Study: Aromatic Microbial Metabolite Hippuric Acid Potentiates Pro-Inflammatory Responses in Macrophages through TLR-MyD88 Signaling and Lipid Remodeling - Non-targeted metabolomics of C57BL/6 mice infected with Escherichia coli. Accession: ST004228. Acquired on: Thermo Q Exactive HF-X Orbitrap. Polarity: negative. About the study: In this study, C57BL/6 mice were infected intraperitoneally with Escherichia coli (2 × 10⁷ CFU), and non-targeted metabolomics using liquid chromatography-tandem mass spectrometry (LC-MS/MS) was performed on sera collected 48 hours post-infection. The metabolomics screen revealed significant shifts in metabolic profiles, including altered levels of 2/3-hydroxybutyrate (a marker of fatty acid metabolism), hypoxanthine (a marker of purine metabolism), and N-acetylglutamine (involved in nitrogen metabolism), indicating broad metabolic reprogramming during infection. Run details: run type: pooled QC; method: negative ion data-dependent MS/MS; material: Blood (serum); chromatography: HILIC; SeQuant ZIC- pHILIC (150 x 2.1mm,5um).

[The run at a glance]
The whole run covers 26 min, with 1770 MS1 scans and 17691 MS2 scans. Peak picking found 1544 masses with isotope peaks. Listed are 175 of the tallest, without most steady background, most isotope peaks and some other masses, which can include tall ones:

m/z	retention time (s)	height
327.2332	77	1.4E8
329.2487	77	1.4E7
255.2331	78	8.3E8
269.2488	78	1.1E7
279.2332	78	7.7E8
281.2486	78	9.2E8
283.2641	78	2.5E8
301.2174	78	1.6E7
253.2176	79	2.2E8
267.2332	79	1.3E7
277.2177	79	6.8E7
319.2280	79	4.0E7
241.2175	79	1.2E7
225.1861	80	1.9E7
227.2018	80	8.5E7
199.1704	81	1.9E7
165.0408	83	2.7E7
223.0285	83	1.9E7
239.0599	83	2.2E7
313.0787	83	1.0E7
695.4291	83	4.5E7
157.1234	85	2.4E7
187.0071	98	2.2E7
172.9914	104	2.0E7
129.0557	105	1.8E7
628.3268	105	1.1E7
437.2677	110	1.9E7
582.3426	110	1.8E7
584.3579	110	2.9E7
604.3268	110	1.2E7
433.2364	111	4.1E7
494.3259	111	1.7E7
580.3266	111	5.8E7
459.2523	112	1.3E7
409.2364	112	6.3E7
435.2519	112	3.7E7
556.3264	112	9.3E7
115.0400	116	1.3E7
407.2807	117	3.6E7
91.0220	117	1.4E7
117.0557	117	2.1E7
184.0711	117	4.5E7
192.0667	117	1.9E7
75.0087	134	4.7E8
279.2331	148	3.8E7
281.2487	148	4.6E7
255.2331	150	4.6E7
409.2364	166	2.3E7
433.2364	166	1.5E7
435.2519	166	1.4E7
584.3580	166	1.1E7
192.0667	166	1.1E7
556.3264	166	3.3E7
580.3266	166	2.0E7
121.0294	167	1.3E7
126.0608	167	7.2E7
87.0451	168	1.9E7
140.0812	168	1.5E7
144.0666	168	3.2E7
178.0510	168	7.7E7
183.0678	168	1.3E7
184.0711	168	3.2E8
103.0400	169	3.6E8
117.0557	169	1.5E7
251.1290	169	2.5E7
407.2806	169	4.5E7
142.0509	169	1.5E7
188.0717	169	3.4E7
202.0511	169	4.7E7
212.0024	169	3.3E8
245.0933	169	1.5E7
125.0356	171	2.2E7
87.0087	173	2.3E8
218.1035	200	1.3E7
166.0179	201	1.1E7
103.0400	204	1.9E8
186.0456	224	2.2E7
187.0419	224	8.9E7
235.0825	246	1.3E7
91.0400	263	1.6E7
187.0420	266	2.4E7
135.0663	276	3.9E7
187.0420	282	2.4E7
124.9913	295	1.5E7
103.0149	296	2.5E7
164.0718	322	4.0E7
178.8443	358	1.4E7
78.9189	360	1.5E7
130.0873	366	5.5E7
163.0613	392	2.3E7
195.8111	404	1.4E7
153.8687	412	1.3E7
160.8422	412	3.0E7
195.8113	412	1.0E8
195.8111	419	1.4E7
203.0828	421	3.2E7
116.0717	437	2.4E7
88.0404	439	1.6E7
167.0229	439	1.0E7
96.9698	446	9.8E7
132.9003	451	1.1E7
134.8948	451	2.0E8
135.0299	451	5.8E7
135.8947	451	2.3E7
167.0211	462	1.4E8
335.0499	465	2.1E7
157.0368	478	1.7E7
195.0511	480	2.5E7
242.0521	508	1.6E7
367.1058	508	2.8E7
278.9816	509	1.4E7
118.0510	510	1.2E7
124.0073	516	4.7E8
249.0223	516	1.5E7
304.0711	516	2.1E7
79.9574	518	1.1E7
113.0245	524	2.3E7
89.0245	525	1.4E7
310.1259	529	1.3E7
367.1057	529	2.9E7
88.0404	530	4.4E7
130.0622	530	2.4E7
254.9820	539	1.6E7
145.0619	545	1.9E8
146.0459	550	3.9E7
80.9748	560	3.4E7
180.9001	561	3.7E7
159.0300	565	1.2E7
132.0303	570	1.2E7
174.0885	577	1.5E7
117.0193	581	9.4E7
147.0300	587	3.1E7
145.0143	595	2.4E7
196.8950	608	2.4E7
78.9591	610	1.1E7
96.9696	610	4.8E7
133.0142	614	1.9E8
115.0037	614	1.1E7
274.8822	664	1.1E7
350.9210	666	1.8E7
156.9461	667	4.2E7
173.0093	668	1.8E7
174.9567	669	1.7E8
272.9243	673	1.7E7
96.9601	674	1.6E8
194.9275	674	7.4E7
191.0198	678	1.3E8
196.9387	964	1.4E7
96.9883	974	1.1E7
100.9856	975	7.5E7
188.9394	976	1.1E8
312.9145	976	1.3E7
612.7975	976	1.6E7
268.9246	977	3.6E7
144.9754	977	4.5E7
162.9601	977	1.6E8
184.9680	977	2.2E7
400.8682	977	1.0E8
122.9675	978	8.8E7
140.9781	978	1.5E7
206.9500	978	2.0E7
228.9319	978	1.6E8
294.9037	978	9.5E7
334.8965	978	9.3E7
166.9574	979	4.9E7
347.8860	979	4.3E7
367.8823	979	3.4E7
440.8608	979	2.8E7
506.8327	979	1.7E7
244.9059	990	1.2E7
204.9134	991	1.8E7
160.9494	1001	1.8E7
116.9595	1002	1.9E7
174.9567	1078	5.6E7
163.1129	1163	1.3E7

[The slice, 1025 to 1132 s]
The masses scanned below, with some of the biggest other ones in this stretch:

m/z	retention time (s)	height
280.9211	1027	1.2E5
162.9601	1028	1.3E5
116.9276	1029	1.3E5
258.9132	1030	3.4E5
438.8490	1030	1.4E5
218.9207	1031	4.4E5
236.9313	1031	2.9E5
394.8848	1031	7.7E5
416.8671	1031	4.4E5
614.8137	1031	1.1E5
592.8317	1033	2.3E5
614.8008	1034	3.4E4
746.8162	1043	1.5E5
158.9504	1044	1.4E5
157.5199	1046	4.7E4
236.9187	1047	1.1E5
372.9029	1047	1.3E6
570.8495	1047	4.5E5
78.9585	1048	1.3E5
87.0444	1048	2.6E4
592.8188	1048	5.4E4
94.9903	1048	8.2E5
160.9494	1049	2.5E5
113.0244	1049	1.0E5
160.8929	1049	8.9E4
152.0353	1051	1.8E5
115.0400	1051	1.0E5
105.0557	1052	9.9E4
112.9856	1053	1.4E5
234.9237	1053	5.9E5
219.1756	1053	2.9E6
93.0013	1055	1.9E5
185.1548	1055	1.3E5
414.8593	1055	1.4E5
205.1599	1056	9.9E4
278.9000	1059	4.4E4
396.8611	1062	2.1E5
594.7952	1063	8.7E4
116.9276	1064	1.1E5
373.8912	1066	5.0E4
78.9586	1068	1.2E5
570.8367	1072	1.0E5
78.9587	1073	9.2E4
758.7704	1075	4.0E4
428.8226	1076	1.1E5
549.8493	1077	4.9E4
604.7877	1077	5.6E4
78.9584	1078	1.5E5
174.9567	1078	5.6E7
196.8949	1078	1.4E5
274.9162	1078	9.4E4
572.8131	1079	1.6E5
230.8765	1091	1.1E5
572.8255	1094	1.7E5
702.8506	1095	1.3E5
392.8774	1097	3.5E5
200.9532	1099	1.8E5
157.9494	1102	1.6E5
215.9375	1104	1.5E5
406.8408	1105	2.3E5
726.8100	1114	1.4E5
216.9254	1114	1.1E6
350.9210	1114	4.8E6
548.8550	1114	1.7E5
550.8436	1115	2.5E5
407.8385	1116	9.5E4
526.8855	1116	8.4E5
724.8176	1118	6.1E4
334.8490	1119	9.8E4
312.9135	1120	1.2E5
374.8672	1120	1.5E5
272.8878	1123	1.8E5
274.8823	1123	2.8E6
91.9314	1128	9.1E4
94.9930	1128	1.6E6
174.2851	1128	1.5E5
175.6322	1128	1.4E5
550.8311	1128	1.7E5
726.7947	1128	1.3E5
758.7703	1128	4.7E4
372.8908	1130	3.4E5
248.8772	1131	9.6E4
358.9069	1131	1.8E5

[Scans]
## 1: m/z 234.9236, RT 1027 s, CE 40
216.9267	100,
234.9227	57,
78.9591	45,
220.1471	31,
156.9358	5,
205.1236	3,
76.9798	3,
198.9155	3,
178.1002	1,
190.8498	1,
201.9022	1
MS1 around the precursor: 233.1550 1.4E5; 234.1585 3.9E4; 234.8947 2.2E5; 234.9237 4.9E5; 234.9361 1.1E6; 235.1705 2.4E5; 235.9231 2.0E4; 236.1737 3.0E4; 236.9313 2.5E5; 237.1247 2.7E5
Reads as inorganic or metal-containing ion. (p = 0.80) The spectrum may be mixed.

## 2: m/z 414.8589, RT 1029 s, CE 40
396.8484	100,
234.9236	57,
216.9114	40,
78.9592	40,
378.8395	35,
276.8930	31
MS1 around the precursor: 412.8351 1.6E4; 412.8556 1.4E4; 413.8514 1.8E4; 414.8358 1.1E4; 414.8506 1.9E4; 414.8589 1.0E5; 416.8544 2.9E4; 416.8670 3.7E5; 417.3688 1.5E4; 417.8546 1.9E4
Reads as inorganic or metal-containing ion. (p = 0.80)

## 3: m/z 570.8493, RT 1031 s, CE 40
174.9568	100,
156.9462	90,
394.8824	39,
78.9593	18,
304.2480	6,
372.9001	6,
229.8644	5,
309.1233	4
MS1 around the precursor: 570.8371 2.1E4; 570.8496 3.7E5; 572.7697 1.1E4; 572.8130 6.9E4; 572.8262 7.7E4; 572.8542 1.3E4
Reads as inorganic or metal-containing ion. (p = 0.80)

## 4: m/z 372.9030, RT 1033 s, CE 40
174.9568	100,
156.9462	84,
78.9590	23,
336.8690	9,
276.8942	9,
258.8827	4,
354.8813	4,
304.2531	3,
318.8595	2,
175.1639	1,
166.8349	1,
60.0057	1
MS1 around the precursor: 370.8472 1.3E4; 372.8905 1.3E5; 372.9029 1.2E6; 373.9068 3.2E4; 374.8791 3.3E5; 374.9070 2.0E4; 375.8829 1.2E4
Reads as inorganic or metal-containing ion. (p = 0.80)

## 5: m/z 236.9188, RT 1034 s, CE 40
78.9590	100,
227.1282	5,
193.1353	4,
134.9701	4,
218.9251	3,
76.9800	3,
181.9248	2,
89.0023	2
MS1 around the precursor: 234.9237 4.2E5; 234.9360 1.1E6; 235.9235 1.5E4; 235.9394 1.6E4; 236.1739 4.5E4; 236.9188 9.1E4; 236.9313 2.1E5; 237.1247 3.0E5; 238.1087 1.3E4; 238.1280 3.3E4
Reads as inorganic or metal-containing ion. (p = 0.80) The spectrum may be mixed.

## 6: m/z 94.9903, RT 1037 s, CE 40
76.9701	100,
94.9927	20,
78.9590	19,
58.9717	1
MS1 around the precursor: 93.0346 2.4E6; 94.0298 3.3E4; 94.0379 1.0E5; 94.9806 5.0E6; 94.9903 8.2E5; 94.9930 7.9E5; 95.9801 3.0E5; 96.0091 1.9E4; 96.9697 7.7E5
Ion formula probably CH4O3P-. Much of the strong signal is not assigned to this ion. The spectrum may be mixed.

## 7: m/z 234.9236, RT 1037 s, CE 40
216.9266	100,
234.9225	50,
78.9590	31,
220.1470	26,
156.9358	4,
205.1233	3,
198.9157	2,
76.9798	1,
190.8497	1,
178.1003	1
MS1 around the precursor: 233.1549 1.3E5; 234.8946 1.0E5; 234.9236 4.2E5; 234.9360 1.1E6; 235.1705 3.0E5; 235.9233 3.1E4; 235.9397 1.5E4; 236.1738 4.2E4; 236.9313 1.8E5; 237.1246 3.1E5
Reads as inorganic or metal-containing ion. (p = 0.80) The spectrum may be mixed.

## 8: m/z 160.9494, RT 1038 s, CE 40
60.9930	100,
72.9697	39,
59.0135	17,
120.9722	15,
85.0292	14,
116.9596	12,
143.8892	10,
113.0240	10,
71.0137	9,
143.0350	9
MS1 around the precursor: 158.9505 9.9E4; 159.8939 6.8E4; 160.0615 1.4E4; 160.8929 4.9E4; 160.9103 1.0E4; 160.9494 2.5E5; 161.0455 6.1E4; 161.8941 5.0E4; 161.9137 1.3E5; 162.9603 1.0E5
Losses from the precursor: CO2 to 116.9596. Formula: undetermined. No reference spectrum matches.

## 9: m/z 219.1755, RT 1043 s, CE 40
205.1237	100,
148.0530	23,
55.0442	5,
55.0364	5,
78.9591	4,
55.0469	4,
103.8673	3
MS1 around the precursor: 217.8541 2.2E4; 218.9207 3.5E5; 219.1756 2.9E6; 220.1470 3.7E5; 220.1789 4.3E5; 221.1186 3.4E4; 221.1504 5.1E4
Ion formula probably C15H23O-. Much of the strong signal is not assigned to this ion.

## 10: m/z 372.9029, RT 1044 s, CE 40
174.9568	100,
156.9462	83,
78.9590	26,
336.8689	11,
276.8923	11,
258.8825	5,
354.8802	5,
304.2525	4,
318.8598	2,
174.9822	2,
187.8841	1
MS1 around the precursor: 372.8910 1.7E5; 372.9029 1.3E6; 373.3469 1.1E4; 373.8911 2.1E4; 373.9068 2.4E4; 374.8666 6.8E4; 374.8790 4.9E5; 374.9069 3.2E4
Reads as inorganic or metal-containing ion. (p = 0.80)

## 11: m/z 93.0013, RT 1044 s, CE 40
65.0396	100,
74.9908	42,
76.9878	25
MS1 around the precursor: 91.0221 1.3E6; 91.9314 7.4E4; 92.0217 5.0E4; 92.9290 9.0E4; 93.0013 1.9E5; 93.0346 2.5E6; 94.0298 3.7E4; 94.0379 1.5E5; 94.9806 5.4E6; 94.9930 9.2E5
Ion formula probably C2H5O2S-. This ion alone may not settle the call. The spectrum may be mixed.

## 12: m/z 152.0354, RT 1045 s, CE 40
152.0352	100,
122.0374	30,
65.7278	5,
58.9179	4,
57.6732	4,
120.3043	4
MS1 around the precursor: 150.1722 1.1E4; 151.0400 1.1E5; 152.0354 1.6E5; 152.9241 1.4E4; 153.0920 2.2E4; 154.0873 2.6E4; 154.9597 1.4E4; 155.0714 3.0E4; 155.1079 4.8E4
Composition C7H6NO3-; not identified further. A better scan would help confirm this.

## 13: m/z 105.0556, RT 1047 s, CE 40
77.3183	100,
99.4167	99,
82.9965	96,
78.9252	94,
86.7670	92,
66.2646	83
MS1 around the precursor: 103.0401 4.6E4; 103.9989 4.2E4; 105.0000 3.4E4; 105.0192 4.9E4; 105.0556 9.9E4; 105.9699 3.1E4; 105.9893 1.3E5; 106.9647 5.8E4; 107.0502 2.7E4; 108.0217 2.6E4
Ion formula probably C4H9O3-. This ion alone may not settle the call. Much of the strong signal is not assigned to this ion.

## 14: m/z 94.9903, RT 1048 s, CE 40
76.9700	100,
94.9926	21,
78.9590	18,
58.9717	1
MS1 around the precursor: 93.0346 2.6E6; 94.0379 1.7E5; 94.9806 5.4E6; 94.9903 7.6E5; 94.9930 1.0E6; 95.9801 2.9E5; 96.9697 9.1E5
Ion formula probably CH4O3P-. Much of the strong signal is not assigned to this ion. The spectrum may be mixed.

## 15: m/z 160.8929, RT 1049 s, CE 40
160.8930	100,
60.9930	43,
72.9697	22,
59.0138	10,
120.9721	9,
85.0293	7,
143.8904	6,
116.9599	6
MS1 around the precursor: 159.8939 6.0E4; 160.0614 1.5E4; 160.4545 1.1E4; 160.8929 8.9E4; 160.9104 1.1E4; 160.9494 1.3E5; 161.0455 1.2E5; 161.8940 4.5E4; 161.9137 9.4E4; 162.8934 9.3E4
Formula: undetermined. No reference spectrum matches. The spectrum may be mixed.

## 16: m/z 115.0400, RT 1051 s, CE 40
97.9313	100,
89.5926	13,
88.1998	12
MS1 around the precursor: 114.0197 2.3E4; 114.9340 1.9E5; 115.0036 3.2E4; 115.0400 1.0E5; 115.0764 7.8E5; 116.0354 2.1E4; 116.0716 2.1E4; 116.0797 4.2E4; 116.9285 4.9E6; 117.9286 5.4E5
Composition C5H7O3-; not identified further. A better scan would help confirm this. The spectrum may be mixed.

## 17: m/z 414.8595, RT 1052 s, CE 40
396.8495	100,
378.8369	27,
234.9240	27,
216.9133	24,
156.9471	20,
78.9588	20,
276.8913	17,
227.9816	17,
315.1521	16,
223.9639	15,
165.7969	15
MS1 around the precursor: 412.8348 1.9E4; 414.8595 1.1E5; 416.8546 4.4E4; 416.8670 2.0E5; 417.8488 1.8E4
Reads as inorganic or metal-containing ion. (p = 0.80)

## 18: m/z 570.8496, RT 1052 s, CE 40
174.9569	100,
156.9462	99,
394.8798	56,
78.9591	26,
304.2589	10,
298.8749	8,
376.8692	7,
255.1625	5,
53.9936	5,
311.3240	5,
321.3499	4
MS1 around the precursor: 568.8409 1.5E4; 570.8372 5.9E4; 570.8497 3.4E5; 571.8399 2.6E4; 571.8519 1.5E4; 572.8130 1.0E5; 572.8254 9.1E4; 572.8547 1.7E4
Reads as inorganic or metal-containing ion. (p = 0.80)

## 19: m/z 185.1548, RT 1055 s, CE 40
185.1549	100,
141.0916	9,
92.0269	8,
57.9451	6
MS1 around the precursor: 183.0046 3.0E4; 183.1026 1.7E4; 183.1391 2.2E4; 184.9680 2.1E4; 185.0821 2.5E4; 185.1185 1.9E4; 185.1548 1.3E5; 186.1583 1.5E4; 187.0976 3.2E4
Composition C11H21O2-; not identified further.

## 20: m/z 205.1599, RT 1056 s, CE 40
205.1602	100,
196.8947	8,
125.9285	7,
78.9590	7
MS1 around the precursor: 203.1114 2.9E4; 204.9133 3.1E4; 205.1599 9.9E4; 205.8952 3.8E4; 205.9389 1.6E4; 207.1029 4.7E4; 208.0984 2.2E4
Ion formula probably C14H21O-. The call may need more than this one scan.

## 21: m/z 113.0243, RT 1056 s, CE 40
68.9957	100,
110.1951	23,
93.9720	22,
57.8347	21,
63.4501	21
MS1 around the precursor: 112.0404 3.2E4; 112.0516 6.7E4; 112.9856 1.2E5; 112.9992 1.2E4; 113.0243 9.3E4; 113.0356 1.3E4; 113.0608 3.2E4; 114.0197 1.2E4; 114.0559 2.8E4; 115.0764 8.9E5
Ion formula probably C5H5O3-. A better scan would help confirm this. Much of the strong signal is not assigned to this ion. The spectrum may be mixed.

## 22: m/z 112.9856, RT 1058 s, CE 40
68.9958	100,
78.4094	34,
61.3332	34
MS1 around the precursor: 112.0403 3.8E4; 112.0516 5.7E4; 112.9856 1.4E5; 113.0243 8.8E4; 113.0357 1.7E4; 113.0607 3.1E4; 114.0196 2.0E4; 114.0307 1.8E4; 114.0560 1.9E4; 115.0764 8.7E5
[M-H]- of C2HF3O2, probably Trifluoroacetic acid, O=C(O)C(F)(F)F. (p = 0.72). Likely class: Carboxylic acids and derivatives. A better scan would help confirm this.
Chance of each structure for C2HF3O2 [M-H]-: Trifluoroacetic acid, O=C(O)C(F)(F)F, p=72%; something else, p=28%
Annotated peaks: 68.9958: CF3- (CO2 lost)

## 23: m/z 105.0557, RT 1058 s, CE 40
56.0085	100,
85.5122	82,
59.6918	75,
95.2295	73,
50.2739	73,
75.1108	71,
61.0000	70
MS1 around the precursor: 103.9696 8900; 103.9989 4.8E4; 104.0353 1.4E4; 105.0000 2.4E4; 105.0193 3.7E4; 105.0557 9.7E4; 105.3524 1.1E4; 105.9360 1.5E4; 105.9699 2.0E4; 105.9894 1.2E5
Ion formula probably C4H9O3-. This ion alone may not settle the call. Much of the strong signal is not assigned to this ion.

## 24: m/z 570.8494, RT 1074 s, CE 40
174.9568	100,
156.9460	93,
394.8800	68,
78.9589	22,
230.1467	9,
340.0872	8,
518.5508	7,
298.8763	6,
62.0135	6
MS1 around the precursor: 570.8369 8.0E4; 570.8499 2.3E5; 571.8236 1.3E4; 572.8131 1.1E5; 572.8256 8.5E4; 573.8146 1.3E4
Reads as inorganic or metal-containing ion. (p = 0.80)

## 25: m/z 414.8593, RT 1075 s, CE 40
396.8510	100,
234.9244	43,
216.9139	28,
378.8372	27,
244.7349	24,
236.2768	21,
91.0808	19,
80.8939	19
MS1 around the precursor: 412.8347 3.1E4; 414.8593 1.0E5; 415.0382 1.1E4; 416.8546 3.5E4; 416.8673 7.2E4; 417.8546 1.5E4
Reads as inorganic or metal-containing ion. (p = 0.80)

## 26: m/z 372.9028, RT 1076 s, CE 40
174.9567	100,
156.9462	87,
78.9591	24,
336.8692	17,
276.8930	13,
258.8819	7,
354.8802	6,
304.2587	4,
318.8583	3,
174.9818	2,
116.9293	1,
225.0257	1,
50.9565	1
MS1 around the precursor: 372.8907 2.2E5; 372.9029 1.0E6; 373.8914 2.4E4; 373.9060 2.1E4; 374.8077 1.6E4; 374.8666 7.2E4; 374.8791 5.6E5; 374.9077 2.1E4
Reads as inorganic or metal-containing ion. (p = 0.80)

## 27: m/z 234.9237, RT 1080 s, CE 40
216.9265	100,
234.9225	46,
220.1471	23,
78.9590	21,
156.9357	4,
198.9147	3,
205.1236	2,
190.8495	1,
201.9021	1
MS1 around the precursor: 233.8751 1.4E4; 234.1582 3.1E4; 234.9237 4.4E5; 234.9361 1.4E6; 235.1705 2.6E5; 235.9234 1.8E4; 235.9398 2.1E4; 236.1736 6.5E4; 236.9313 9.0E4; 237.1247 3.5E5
Reads as inorganic or metal-containing ion. (p = 0.80) The spectrum may be mixed.

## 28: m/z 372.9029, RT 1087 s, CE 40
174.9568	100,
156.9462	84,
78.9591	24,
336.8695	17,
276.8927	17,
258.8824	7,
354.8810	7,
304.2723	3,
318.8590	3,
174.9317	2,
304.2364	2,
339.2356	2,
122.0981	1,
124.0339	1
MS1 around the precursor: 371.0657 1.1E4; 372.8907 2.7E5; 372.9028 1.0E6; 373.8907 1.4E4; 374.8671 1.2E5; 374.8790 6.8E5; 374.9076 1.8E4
Reads as inorganic or metal-containing ion. (p = 0.80)

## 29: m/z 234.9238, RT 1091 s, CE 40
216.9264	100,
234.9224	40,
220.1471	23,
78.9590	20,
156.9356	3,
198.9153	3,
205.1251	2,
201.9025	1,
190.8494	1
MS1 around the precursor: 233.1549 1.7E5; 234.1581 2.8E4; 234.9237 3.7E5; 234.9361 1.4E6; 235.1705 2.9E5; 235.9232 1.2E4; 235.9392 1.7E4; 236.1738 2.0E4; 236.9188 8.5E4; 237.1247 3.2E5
Reads as inorganic or metal-containing ion. (p = 0.80) The spectrum may be mixed.

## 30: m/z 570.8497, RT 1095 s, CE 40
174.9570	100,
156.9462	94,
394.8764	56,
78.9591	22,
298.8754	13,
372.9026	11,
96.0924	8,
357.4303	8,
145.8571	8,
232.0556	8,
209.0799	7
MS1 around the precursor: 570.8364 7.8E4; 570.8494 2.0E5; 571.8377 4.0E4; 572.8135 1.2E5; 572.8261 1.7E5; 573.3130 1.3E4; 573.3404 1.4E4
Reads as inorganic or metal-containing ion. (p = 0.80)

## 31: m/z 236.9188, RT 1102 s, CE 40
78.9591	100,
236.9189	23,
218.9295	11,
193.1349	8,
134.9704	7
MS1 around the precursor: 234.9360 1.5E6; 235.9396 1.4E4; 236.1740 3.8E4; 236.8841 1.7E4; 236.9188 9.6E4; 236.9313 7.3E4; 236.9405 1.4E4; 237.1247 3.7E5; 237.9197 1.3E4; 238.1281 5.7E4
Reads as inorganic or metal-containing ion. (p = 0.80) The spectrum may be mixed.

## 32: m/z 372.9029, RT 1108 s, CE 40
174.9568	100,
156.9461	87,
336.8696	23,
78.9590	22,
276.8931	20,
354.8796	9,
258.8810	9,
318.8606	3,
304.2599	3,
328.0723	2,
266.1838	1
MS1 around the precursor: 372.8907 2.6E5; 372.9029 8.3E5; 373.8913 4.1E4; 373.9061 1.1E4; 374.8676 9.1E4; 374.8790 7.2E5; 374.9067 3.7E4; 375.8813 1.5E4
Reads as inorganic or metal-containing ion. (p = 0.80)

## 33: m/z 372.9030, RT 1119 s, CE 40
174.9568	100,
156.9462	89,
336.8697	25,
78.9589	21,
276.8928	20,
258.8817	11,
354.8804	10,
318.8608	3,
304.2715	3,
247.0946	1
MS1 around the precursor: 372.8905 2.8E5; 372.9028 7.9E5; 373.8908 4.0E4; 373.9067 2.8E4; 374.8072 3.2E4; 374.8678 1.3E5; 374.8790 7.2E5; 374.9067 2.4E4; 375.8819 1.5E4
Reads as inorganic or metal-containing ion. (p = 0.80)

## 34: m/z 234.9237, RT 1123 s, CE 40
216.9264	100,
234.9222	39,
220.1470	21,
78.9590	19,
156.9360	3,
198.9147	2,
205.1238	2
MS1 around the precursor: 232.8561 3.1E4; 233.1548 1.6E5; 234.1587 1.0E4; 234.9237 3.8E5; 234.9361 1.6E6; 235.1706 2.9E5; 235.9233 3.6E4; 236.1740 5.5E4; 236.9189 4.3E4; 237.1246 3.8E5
Reads as inorganic or metal-containing ion. (p = 0.80) The spectrum may be mixed.

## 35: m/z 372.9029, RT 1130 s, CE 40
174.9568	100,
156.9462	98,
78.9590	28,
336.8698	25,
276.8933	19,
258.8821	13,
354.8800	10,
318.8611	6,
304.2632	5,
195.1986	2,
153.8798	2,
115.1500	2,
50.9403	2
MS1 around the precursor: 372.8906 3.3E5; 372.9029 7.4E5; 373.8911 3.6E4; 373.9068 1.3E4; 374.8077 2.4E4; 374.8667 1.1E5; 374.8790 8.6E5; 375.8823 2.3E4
Reads as inorganic or metal-containing ion. (p = 0.80)

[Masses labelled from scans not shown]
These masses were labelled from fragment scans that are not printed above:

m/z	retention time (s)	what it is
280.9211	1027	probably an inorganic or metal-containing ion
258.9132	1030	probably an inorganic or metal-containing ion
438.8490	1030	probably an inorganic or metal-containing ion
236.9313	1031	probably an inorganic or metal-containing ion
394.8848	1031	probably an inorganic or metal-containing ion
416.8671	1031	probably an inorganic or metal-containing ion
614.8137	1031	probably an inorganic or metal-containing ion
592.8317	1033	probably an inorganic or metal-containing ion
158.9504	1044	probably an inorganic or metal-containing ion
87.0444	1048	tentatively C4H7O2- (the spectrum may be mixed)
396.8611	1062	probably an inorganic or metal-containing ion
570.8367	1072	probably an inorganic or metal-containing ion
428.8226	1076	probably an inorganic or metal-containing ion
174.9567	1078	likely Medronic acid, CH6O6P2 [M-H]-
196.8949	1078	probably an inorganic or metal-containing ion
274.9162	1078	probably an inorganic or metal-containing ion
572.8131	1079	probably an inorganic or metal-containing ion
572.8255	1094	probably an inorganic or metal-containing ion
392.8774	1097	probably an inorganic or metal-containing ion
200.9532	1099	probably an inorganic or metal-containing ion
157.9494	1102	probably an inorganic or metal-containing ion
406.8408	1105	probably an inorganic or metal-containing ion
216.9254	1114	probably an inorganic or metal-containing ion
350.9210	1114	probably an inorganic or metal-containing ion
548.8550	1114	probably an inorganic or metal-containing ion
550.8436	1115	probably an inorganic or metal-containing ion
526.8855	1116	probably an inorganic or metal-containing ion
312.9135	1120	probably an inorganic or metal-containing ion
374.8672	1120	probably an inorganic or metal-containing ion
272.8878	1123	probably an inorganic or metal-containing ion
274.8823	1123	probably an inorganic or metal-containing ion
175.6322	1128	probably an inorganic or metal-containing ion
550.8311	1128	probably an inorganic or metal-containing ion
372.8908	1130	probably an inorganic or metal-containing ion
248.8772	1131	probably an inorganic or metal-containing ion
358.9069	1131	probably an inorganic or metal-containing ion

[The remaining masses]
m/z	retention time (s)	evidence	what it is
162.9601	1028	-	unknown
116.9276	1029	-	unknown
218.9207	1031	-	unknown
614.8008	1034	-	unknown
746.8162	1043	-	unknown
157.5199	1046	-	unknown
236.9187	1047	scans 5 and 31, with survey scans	probably an isotope peak of 234.9237
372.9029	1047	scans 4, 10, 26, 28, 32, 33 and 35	probably an inorganic or metal-containing ion
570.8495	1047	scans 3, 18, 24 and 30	probably an inorganic or metal-containing ion
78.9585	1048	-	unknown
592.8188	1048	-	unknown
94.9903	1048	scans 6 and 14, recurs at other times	tentatively CH4O3P- (the spectrum may be mixed) (perhaps background, or a peak's tail)
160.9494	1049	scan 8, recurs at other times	unknown (perhaps background, or a peak's tail)
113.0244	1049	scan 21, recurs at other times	tentatively C5H5O3- (the spectrum may be mixed) (perhaps background, or a peak's tail)
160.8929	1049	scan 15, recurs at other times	unknown (perhaps background, or a peak's tail)
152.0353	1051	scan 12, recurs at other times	probably C7H6NO3- (perhaps background, or a peak's tail)
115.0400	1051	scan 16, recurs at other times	probably C5H7O3- (the spectrum may be mixed) (perhaps background, or a peak's tail)
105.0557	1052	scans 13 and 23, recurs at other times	tentatively C4H9O3- (the spectrum may be mixed) (perhaps background, or a peak's tail)
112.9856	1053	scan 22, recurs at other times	likely Trifluoroacetic acid, C2HF3O2 [M-H]-, usually a lab contaminant (perhaps background, or a peak's tail)
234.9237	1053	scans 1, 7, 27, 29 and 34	probably an inorganic or metal-containing ion
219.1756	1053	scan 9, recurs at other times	tentatively C15H23O- (the spectrum may be mixed) (perhaps background, or a peak's tail)
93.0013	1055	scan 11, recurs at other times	tentatively C2H5O2S- (the spectrum may be mixed) (perhaps background, or a peak's tail)
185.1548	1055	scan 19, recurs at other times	probably C11H21O2- (perhaps background, or a peak's tail)
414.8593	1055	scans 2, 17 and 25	probably an inorganic or metal-containing ion
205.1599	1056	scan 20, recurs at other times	tentatively C14H21O- (perhaps background, or a peak's tail)
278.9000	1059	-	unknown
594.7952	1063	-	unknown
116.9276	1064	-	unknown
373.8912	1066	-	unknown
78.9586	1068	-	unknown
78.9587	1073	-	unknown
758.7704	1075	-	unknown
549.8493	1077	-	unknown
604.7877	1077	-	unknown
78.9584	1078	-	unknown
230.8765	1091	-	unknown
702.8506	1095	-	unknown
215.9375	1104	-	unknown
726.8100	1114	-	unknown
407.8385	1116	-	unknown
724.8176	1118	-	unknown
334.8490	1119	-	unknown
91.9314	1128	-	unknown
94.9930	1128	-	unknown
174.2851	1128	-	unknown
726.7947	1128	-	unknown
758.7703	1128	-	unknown